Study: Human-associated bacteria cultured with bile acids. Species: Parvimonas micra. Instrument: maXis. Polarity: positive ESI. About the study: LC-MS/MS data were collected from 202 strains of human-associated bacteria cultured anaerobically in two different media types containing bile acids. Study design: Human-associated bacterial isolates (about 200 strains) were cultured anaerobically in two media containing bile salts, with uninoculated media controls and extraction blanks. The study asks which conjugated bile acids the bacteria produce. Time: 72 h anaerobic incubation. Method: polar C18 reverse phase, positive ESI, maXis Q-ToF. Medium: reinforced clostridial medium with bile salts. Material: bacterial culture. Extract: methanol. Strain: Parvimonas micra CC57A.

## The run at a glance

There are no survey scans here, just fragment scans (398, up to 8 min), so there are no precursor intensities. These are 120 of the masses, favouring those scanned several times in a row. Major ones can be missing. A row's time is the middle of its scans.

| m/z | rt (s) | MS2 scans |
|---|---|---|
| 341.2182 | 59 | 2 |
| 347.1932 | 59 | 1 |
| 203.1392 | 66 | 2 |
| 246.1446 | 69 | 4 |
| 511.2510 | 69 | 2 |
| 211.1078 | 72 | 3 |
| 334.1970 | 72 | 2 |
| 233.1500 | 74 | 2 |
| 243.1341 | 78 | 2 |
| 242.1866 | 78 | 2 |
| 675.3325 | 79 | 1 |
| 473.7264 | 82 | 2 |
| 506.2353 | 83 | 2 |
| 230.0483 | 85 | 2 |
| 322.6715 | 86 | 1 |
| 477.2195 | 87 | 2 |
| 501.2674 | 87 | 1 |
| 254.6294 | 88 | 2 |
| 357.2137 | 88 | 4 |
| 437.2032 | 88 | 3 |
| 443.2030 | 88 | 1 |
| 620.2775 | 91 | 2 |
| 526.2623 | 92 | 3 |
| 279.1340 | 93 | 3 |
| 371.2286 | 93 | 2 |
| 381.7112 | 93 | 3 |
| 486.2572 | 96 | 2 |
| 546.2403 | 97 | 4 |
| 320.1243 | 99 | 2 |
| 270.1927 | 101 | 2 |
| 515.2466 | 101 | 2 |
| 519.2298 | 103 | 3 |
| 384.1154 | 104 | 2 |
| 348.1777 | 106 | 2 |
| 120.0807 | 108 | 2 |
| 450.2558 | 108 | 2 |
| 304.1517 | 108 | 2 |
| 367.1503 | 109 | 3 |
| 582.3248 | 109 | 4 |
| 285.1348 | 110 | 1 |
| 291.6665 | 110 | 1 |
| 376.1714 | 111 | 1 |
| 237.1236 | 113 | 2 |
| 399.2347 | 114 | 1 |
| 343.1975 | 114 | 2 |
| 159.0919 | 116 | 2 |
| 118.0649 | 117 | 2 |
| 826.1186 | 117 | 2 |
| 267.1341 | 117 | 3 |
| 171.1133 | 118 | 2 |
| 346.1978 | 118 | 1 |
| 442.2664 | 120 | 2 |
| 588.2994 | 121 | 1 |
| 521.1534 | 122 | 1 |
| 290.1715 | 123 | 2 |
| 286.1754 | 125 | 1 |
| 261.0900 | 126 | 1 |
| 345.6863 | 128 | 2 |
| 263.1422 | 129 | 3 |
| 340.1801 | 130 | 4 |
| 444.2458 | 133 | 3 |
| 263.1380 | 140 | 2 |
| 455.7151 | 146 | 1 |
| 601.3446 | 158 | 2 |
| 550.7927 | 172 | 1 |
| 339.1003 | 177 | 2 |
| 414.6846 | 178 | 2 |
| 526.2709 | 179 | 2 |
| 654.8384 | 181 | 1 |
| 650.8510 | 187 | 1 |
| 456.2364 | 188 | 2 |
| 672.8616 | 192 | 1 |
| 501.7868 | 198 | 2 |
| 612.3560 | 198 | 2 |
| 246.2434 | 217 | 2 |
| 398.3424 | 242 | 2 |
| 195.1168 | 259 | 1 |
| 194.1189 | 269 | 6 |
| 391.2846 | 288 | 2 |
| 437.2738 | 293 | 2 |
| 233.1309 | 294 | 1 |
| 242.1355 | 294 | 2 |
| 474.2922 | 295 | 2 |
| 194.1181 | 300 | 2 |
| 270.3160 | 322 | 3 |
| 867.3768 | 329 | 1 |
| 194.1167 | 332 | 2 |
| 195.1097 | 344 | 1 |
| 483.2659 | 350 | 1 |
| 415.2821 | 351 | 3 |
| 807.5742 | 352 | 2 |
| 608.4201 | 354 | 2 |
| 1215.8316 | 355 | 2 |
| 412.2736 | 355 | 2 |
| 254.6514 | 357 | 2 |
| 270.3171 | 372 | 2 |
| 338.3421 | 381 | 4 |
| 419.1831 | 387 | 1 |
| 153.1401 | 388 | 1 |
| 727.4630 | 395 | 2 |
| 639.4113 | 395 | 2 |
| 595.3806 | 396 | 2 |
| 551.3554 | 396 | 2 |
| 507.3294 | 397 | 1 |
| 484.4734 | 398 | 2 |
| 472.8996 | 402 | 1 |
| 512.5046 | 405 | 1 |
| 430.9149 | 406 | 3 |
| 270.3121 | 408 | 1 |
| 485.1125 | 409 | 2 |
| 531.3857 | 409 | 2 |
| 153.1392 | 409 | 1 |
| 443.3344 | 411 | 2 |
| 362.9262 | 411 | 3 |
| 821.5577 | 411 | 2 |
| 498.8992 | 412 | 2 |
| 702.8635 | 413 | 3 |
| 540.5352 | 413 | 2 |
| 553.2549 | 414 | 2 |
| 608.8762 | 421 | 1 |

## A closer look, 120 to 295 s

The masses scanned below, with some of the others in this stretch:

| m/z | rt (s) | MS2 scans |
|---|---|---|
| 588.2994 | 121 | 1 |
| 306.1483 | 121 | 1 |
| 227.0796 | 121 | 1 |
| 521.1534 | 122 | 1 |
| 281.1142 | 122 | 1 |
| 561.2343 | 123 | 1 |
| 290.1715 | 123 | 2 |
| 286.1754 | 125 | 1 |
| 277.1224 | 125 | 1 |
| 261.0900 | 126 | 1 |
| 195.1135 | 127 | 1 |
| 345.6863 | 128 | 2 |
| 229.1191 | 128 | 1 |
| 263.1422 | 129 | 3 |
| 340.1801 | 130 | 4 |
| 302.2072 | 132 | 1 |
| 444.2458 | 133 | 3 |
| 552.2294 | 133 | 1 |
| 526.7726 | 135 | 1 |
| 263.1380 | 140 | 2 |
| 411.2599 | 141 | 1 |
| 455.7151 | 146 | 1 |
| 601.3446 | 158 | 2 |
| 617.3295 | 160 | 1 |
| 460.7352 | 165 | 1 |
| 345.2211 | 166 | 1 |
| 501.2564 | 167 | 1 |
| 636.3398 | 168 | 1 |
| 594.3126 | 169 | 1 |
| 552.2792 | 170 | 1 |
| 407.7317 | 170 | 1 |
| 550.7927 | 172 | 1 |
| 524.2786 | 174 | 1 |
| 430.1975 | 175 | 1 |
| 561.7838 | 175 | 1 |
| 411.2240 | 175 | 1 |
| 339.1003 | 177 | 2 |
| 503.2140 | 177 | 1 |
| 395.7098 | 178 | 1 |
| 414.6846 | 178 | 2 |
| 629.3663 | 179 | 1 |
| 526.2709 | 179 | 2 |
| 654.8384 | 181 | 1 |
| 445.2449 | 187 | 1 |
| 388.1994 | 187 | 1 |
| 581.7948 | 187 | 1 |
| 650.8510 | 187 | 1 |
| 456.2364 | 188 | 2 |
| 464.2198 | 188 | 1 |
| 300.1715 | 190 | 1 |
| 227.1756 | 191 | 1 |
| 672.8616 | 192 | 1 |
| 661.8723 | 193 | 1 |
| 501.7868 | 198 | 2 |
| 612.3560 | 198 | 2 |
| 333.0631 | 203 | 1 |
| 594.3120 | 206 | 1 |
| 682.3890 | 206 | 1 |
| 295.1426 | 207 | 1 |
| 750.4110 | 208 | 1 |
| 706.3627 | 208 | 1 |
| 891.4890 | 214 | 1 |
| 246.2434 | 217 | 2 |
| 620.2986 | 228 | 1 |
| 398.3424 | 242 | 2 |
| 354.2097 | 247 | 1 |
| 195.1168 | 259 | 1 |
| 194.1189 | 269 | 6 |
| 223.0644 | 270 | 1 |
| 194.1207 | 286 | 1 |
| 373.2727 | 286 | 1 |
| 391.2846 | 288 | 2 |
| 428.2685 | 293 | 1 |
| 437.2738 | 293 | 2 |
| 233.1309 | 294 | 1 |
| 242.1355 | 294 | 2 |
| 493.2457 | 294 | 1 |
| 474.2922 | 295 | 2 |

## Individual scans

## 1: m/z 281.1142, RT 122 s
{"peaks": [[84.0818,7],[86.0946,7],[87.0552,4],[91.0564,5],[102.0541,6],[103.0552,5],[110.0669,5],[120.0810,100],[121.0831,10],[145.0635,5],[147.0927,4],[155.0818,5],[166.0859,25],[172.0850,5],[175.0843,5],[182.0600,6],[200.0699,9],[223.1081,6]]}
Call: Ion C13H17N2O5+, likely [M+H]+ of C13H16N2O5; structure open.
Annotated peaks:
87.0552 = C3H7N2O+
102.0541 = C4H8NO2+
103.0552 = C8H7+
120.0810 = C8H10N+
155.0818 = C7H11N2O2+
166.0859 = C9H12NO2+
182.0600 = C12H8NO+
200.0699 = C12H10NO2+
223.1081 = C11H15N2O3+ (C2H2O2 lost)

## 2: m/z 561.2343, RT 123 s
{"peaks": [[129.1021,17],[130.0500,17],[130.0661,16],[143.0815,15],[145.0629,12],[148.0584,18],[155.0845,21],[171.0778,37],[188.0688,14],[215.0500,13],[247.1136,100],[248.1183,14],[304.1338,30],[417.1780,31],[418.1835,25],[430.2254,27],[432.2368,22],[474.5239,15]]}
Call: Ion formula probably C23H38N4O10P+. This scan alone may not settle the call.
Annotated peaks:
129.1021 = C6H13N2O+
130.0500 = C5H8NO3+
130.0661 = C9H8N+
143.0815 = C6H11N2O2+
155.0845 = C12H11+
171.0778 = C5H16O4P+
188.0688 = C4H15NO5P+

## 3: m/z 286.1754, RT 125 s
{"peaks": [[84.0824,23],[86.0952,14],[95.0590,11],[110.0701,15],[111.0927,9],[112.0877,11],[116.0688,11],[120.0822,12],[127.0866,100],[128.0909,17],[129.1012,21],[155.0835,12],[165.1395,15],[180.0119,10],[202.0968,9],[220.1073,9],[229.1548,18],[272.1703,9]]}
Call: Ion C13H24N3O4+, likely [M+H]+ of C13H23N3O4; structure open.
Annotated peaks:
112.0877 = C5H10N3+
127.0866 = C6H11N2O+
129.1012 = C6H13N2O+
165.1395 = C10H17N2+
202.0968 = C11H12N3O+
220.1073 = C11H14N3O2+
229.1548 = C11H21N2O3+ (C2H3NO lost)
Structure candidates for C13H23N3O4 [M+H]+, most likely first:
Gly-Pro-Ile, CCC(C)C(NC(=O)C1CCCN1C(=O)CN)C(=O)O (10%)
Gly-Pro-Leu, CC(C)CC(NC(=O)C1CCCN1C(=O)CN)C(=O)O (6%)
not listed (84%)

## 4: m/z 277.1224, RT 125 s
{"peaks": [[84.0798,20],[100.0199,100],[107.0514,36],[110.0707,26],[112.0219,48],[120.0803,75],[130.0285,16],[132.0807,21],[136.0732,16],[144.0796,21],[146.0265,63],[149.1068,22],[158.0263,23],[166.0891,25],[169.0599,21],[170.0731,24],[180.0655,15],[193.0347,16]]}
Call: Fragments with one fitting formula: 149.1068 C9H13N2+, 132.0807 C9H10N+, 120.0803 C8H10N+, 110.0707 C5H8N3+, 84.0798 C5H10N+. Possible markers: 120.0803 (phenylalanine immonium), 110.0707 (histidine immonium), 84.0798 (lysine or pipecolate immonium).

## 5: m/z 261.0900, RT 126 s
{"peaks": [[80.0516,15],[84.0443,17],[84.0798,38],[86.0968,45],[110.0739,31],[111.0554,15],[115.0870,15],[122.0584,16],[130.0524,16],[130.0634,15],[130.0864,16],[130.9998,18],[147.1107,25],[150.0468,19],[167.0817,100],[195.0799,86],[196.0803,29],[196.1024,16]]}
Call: Tentatively PyroGlu-Met, CSCCC(NC(=O)C1CCC(=O)N1)C(=O)O or a related isomer (C10H16N2O4S, [M+H]+). This scan alone may not settle the call.
Annotated peaks:
84.0443 = C4H6NO+
84.0798 = C5H10N+
86.0968 = C5H12N+
111.0554 = C5H7N2O+
115.0870 = C5H11N2O+
130.0524 = C8H6N2+•
130.0864 = C6H12NO2+
167.0817 = C8H11N2O2+ (C2H6O2S lost)
195.0799 = C6H15N2O3S+ (C4H2O lost)
Structure candidates for C10H16N2O4S [M+H]+, most likely first:
PyroGlu-Met, CSCCC(NC(=O)C1CCC(=O)N1)C(=O)O (11%)
not listed (89%)

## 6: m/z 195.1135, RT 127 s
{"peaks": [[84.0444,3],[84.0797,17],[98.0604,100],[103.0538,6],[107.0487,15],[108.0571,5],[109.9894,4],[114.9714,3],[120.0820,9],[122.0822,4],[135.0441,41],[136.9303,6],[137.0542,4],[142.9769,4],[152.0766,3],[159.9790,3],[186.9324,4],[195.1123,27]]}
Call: Composition C10H15N2O2+; not identified further. This scan alone may not settle the call.
Annotated peaks:
98.0604 = C5H8NO+ (C5H7NO lost)
103.0538 = C8H7+ (C2H8N2O2 lost)
107.0487 = C7H7O+ (C3H8N2O lost)
135.0441 = C8H7O2+ (C2H8N2 lost)
195.1123 = precursor

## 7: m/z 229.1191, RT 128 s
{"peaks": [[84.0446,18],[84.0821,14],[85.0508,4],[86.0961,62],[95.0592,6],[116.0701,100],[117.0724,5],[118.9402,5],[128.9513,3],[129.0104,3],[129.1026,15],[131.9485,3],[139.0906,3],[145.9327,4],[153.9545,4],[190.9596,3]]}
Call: Composition C10H17N2O4+; not identified further. This scan alone may not settle the call.
Annotated peaks:
84.0446 = C4H6NO+
86.0961 = C5H12N+
116.0701 = C5H10NO2+
129.1026 = C6H13N2O+

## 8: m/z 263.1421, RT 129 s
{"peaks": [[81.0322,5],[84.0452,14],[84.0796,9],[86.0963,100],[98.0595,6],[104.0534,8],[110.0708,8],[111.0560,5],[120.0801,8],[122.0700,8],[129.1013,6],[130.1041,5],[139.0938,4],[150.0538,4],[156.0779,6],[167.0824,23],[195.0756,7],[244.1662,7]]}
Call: Ion C11H23N2O3S+, likely [M+H]+ of C11H22N2O3S; structure open.
Annotated peaks:
84.0452 = C4H6NO+
86.0963 = C5H12N+
98.0595 = C5H8NO+
104.0534 = C4H10NS+
111.0560 = C5H7N2O+
120.0801 = C8H10N+
129.1013 = C6H13N2O+
167.0824 = C8H11N2O2+
Structure candidates for C11H22N2O3S [M+H]+, most likely first:
Leu-met, CSCCC(NC(=O)C(N)CC(C)C)C(=O)O (17%)
H-Ile-Met-OH, CCC(C)C(N)C(=O)NC(CCSC)C(=O)O (6%)
not listed (77%)

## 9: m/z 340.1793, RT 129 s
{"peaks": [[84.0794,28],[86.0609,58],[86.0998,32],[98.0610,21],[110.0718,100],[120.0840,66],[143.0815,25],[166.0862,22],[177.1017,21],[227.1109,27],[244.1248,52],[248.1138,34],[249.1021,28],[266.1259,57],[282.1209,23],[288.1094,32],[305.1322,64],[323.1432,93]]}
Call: Ion formula probably C18H22N5O2+. This scan alone may not settle the call. Some main peaks are unassigned, so the spectrum may be mixed.

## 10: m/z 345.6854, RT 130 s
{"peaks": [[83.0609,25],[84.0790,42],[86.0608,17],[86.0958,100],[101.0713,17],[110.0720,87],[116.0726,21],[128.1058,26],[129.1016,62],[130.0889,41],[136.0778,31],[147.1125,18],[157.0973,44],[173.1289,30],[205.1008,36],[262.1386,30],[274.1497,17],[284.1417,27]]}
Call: Fragments with one fitting formula: 101.0713 C4H9N2O+, 86.0958 C5H12N+, 86.0608 C4H8NO+, 83.0609 C4H7N2+. Possible markers: 86.0958 (leucine or isoleucine immonium).

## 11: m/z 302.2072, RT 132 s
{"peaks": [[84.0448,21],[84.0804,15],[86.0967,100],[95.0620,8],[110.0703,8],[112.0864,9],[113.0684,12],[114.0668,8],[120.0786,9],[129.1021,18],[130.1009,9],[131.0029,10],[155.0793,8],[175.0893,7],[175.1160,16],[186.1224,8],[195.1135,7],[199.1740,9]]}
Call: Ion C14H28N3O4+, likely [M+H]+ of C14H27N3O4; structure open.
Annotated peaks:
84.0448 = C4H6NO+
84.0804 = C5H10N+
86.0967 = C5H12N+
110.0703 = C5H8N3+
112.0864 = C5H10N3+
114.0668 = C4H8N3O+
129.1021 = C6H13N2O+

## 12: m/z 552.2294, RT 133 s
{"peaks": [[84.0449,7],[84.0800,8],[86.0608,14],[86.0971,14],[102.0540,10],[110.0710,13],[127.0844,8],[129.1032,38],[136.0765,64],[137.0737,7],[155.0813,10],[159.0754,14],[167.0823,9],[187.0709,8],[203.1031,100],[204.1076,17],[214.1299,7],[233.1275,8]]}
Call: Tentatively CC(NC(=O)C(N)CC(=O)O)C(=O)NC(Cc1ccc(O)cc1)C(=O)N1CCCC1C(=O)NC(CO)C(=O)O or a related isomer (C24H33N5O10, [M+H]+).
Annotated peaks:
84.0449 = C4H6NO+
84.0800 = C5H10N+
86.0608 = C4H8NO+
86.0971 = C5H12N+
110.0710 = C5H8N3+
136.0765 = C8H10NO+
155.0813 = C7H11N2O2+
167.0823 = C8H11N2O2+
187.0709 = C7H11N2O4+
203.1031 = C8H15N2O4+
214.1299 = C8H16N5O2+
233.1275 = C13H17N2O2+
Structure candidates for C24H33N5O10 [M+H]+, most likely first:
CC(NC(=O)C(N)CC(=O)O)C(=O)NC(Cc1ccc(O)cc1)C(=O)N1CCCC1C(=O)NC(CO)C(=O)O (7%)
NCC(=O)NC(CCC(=O)O)C(=O)NC(Cc1ccc(O)cc1)C(=O)N1CCCC1C(=O)NC(CO)C(=O)O (in silico) (3%)
not listed (90%)

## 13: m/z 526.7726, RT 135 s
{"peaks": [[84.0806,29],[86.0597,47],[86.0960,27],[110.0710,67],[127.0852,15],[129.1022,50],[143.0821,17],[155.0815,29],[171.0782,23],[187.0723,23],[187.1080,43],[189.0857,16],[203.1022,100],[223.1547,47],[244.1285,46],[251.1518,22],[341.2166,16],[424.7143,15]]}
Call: Fragments with one fitting formula: 110.0710 C5H8N3+, 86.0960 C5H12N+, 86.0597 C4H8NO+, 84.0806 C5H10N+. Possible markers: 110.0710 (histidine immonium), 86.0960 (leucine or isoleucine immonium), 84.0806 (lysine or pipecolate immonium).

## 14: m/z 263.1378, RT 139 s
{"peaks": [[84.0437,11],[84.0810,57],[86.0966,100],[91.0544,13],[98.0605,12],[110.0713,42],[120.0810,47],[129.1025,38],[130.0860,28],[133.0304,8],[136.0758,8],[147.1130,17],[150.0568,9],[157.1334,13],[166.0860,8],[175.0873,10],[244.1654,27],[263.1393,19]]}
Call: Ion formula probably C14H19N2O3+. This scan alone may not settle the call.
Annotated peaks:
84.0437 = C4H6NO+
84.0810 = C5H10N+
86.0966 = C5H12N+
91.0544 = C7H7+
98.0605 = C5H8NO+
120.0810 = C8H10N+
129.1025 = C6H13N2O+
130.0860 = C6H12NO2+
136.0758 = C8H10NO+
147.1130 = C6H15N2O2+
166.0860 = C9H12NO2+ (C5H7NO lost)
175.0873 = C10H11N2O+ (C4H8O2 lost)
263.1393 = precursor

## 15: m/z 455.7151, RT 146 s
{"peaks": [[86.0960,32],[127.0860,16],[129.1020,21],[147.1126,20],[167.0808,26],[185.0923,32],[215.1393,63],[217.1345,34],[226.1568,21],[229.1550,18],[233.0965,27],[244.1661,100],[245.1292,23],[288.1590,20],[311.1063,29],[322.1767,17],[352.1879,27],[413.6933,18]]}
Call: Fragments with one fitting formula: 147.1126 C6H15N2O2+, 86.0960 C5H12N+. Possible markers: 86.0960 (leucine or isoleucine immonium).

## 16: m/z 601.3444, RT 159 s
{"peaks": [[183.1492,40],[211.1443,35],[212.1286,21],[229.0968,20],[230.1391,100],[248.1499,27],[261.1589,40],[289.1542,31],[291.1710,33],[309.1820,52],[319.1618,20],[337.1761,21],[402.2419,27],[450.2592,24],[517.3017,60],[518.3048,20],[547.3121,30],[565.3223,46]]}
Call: Ion C28H49N4O10+, likely [M+H]+ of C28H48N4O10; structure open.
Annotated peaks:
183.1492 = C10H19N2O+
211.1443 = C11H19N2O2+
212.1286 = C11H18NO3+
229.0968 = C13H13N2O2+
230.1391 = C11H20NO4+
248.1499 = C11H22NO5+
261.1589 = C15H21N2O2+
289.1542 = C16H21N2O3+
291.1710 = C16H23N2O3+
309.1820 = C16H25N2O4+
319.1618 = C12H23N4O6+
337.1761 = C17H25N2O5+
402.2419 = C24H34O5+•
450.2592 = C23H36N3O6+
547.3121 = C28H43N4O7+ (3 H2O lost)
565.3223 = C28H45N4O8+ (2 H2O lost)

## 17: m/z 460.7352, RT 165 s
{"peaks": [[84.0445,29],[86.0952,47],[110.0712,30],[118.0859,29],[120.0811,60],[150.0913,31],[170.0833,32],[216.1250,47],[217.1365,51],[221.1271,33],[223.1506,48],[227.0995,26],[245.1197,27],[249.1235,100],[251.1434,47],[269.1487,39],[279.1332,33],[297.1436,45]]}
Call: Fragments with one fitting formula: 120.0811 C8H10N+, 118.0859 C5H12NO2+, 84.0445 C4H6NO+. Possible markers: 120.0811 (phenylalanine immonium), 84.0445 (glutamate or glutamine fragment).

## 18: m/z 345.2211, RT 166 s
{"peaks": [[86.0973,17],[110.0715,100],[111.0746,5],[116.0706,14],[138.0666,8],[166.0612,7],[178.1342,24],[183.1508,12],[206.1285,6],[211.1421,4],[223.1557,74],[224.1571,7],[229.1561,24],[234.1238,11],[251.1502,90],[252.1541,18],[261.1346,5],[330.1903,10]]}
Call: Likely magnesium adduct ion: MgC13H34N2O5Na+.

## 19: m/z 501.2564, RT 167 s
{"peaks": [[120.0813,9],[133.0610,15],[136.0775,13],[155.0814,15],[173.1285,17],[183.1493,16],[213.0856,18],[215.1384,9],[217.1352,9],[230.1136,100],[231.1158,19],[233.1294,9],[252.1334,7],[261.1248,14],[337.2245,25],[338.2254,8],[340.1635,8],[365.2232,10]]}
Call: Fragments with one fitting formula: 120.0813 C8H10N+.

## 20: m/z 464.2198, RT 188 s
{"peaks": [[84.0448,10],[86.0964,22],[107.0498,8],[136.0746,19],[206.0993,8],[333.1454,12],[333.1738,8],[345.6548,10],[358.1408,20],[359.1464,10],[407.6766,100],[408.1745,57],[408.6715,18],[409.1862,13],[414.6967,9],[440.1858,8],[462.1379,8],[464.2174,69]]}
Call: Fragments with one fitting formula: 107.0498 C7H7O+, 86.0964 C5H12N+, 84.0448 C4H6NO+. Possible markers: 86.0964 (leucine or isoleucine immonium).

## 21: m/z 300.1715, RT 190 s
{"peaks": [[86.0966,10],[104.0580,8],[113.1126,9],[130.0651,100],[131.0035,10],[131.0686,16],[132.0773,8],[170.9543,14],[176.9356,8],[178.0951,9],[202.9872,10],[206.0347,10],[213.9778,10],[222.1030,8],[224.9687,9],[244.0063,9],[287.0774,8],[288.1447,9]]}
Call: Ion formula probably C17H22N3O2+.
Annotated peaks:
86.0966 = C5H12N+
130.0651 = C9H8N+
132.0773 = C4H10N3O2+
222.1030 = C14H12N3+

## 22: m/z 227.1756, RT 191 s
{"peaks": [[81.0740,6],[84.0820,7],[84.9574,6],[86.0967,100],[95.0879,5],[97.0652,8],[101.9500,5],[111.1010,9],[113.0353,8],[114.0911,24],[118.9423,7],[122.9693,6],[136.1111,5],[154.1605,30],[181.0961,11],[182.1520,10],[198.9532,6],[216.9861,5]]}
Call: Ion formula probably C12H23N2O2+.
Annotated peaks:
86.0967 = C5H12N+
97.0652 = C6H9O+
113.0353 = C4H5N2O2+
114.0911 = C6H12NO+
136.1111 = C9H14N+ (C3H9NO2 lost)

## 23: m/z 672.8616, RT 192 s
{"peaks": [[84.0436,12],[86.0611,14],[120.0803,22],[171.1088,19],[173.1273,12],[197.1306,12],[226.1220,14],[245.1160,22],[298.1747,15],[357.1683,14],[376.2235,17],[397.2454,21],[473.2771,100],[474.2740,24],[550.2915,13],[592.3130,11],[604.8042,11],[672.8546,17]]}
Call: Fragments with one fitting formula: 120.0803 C8H10N+, 84.0436 C4H6NO+. Possible markers: 120.0803 (phenylalanine immonium).

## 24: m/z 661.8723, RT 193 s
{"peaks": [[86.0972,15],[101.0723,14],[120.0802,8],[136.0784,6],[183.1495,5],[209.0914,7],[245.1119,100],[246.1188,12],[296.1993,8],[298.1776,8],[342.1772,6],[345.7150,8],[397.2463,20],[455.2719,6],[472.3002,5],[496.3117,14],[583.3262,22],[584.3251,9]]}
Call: Fragments with one fitting formula: 120.0802 C8H10N+, 86.0972 C5H12N+.

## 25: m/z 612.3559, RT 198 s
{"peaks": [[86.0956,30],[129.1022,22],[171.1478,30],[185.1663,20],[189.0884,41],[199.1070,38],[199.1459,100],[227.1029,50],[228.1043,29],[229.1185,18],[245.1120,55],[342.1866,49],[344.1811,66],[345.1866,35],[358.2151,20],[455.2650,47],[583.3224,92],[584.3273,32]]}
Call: Fragments with one fitting formula: 86.0956 C5H12N+. Possible markers: 86.0956 (leucine or isoleucine immonium).

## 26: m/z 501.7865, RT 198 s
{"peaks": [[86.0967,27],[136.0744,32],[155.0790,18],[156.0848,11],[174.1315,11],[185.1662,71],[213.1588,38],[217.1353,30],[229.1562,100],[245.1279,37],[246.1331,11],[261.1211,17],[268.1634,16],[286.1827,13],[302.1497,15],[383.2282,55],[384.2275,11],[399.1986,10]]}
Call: Fragments with one fitting formula: 86.0967 C5H12N+. Possible markers: 86.0967 (leucine or isoleucine immonium).

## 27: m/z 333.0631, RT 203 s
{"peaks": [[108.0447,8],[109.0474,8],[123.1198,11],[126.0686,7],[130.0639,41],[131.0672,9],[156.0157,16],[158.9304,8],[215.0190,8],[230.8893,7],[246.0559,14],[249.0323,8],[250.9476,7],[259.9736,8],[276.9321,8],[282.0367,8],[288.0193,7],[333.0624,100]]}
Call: Ion formula probably C12H14N4NaO4S+. This ion alone may not settle the call.

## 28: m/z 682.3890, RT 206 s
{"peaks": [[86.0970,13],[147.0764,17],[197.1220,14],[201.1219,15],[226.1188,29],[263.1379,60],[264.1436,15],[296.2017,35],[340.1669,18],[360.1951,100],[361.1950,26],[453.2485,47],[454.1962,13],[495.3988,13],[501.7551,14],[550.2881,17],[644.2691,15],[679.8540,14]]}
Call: Fragments with one fitting formula: 147.0764 C5H11N2O3+, 86.0970 C5H12N+.

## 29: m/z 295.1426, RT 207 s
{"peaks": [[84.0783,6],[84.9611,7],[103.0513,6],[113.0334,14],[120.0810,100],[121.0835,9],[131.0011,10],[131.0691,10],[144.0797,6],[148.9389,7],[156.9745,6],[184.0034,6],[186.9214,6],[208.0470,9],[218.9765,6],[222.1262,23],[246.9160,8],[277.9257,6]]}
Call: Ion C18H19N2O2+, likely [M+H]+ of C18H18N2O2; structure open. This scan alone may not settle the call.
Annotated peaks:
120.0810 = C8H10N+

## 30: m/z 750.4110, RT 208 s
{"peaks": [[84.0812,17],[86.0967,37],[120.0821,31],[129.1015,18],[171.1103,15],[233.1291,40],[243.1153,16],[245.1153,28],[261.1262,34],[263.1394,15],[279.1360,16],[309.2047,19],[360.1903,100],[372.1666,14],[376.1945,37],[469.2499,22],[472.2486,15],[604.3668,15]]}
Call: Fragments with one fitting formula: 86.0967 C5H12N+, 84.0812 C5H10N+. Possible markers: 86.0967 (leucine or isoleucine immonium), 84.0812 (lysine or pipecolate immonium).

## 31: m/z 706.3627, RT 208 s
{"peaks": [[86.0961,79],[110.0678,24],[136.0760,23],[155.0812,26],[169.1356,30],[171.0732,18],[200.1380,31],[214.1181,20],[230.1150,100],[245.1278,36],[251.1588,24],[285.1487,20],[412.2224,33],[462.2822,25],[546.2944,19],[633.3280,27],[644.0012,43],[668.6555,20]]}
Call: Fragments with one fitting formula: 136.0760 C8H10NO+, 86.0961 C5H12N+. Possible markers: 136.0760 (tyrosine immonium), 86.0961 (leucine or isoleucine immonium).

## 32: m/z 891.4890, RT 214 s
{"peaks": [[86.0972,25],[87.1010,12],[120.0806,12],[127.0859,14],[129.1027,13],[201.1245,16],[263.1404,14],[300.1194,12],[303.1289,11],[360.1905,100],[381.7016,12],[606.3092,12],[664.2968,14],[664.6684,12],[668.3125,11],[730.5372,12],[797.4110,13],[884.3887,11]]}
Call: Fragments with one fitting formula: 129.1027 C6H13N2O+, 120.0806 C8H10N+, 86.0972 C5H12N+. Possible markers: 86.0972 (leucine or isoleucine immonium).

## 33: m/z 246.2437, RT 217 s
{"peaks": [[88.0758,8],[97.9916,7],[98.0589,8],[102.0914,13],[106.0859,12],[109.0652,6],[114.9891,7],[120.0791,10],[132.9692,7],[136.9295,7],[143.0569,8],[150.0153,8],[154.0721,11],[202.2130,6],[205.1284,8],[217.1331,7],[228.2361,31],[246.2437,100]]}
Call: Ion formula probably C14H32NO2+.

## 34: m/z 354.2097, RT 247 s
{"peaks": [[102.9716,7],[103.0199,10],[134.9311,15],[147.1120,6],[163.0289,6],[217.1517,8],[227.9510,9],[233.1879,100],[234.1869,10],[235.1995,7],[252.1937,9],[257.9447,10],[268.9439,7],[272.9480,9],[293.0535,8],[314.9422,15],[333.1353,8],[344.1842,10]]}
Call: Ion formula probably C19H32NO3S+. This scan alone may not settle the call.

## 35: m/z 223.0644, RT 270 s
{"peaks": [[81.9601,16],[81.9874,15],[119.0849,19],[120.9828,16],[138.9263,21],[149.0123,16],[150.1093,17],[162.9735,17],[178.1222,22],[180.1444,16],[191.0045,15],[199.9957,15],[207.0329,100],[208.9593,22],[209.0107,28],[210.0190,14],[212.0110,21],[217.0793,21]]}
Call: Ion formula probably C9H19S3+. This scan alone may not settle the call. Some main peaks are unassigned, so the spectrum may be mixed.

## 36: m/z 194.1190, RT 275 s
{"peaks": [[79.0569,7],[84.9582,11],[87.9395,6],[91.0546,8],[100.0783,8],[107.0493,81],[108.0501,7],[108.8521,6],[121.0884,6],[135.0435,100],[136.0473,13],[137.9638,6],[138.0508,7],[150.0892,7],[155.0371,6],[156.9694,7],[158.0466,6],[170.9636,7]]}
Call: Fragments with one fitting formula: 107.0493 C7H7O+, 91.0546 C7H7+.

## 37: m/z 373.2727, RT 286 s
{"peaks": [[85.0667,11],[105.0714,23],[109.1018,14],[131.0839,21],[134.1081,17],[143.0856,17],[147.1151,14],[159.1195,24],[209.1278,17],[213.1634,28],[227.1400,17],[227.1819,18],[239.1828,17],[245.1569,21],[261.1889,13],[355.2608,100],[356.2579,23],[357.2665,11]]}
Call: Composition C24H37O3+; not identified further. Some main peaks are unassigned, so the spectrum may be mixed.

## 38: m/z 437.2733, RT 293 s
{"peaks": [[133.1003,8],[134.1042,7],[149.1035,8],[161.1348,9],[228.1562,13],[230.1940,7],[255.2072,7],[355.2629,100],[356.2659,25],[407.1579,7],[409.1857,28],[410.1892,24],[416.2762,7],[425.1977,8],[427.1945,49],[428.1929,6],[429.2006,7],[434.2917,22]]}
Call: Ion formula probably C25H41O4S+. This scan alone may not settle the call. Some main peaks are unassigned, so the spectrum may be mixed.

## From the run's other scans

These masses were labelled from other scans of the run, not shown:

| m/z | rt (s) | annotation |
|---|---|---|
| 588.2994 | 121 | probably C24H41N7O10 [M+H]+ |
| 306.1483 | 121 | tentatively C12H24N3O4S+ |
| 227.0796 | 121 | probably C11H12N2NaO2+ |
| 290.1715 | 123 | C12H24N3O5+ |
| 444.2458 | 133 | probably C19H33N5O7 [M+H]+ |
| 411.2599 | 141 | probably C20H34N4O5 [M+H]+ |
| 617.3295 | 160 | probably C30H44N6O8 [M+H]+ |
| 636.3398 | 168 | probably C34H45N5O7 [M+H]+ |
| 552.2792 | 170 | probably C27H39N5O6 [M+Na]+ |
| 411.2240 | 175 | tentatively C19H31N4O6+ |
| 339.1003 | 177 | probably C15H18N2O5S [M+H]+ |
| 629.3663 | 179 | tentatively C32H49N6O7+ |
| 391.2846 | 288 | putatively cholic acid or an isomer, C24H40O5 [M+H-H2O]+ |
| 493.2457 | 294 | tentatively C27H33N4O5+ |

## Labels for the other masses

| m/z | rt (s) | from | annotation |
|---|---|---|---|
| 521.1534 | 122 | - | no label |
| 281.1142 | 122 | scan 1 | probably C13H16N2O5 [M+H]+ |
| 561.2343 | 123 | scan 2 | tentatively C23H38N4O10P+ |
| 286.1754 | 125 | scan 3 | probably C13H23N3O4 [M+H]+ |
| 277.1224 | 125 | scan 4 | no label |
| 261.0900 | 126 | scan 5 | tentatively PyroGlu-Met or an isomer, C10H16N2O4S [M+H]+ |
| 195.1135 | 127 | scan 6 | probably C10H15N2O2+ |
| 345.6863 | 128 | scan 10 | no label |
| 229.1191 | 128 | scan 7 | probably C10H17N2O4+ |
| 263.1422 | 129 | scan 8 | probably C11H22N2O3S [M+H]+ |
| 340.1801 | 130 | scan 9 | tentatively C18H22N5O2+ (the spectrum may be mixed) |
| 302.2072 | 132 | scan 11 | probably C14H27N3O4 [M+H]+ |
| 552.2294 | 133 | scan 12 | tentatively CC(NC(=O)C(N)CC(=O)O)C(=O)NC(Cc1ccc(O)cc1)C(=O)N1CCCC1C(=O)NC(CO)C(=O)O or an isomer, C24H33N5O10 [M+H]+ |
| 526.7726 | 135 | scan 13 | no label |
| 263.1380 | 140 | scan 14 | tentatively C14H19N2O3+ |
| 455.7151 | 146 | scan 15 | no label |
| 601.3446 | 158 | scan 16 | probably C28H48N4O10 [M+H]+ |
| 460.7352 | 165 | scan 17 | no label |
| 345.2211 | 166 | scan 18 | probably a magnesium adduct ion |
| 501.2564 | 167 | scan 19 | no label |
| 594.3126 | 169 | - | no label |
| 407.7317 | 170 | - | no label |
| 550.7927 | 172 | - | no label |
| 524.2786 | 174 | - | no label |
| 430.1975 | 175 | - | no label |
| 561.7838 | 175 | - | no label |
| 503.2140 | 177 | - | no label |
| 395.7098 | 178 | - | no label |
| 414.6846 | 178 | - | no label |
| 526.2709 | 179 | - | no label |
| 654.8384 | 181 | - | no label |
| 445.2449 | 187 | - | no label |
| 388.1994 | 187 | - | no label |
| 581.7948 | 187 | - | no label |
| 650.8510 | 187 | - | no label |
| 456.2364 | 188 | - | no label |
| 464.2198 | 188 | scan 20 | no label |
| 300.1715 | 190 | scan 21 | tentatively C17H22N3O2+ |
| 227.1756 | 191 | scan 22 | tentatively C12H23N2O2+ |
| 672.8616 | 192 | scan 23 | no label |
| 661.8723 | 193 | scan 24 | no label |
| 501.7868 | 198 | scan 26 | no label |
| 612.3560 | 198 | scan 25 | no label |
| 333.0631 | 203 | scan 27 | tentatively C12H14N4NaO4S+ |
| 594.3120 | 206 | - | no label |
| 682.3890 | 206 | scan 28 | no label |
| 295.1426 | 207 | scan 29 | probably C18H18N2O2 [M+H]+ |
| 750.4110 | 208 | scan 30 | no label |
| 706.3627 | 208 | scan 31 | no label |
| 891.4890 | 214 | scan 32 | no label |
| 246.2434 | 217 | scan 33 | tentatively C14H32NO2+ |
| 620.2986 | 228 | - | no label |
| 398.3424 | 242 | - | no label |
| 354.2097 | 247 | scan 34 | tentatively C19H32NO3S+ |
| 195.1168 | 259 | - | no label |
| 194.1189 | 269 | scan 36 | no label |
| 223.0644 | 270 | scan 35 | tentatively C9H19S3+ (the spectrum may be mixed) |
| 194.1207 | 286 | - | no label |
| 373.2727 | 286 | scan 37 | probably C24H37O3+ (the spectrum may be mixed) |
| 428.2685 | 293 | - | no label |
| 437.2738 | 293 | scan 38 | tentatively C25H41O4S+ (the spectrum may be mixed) |
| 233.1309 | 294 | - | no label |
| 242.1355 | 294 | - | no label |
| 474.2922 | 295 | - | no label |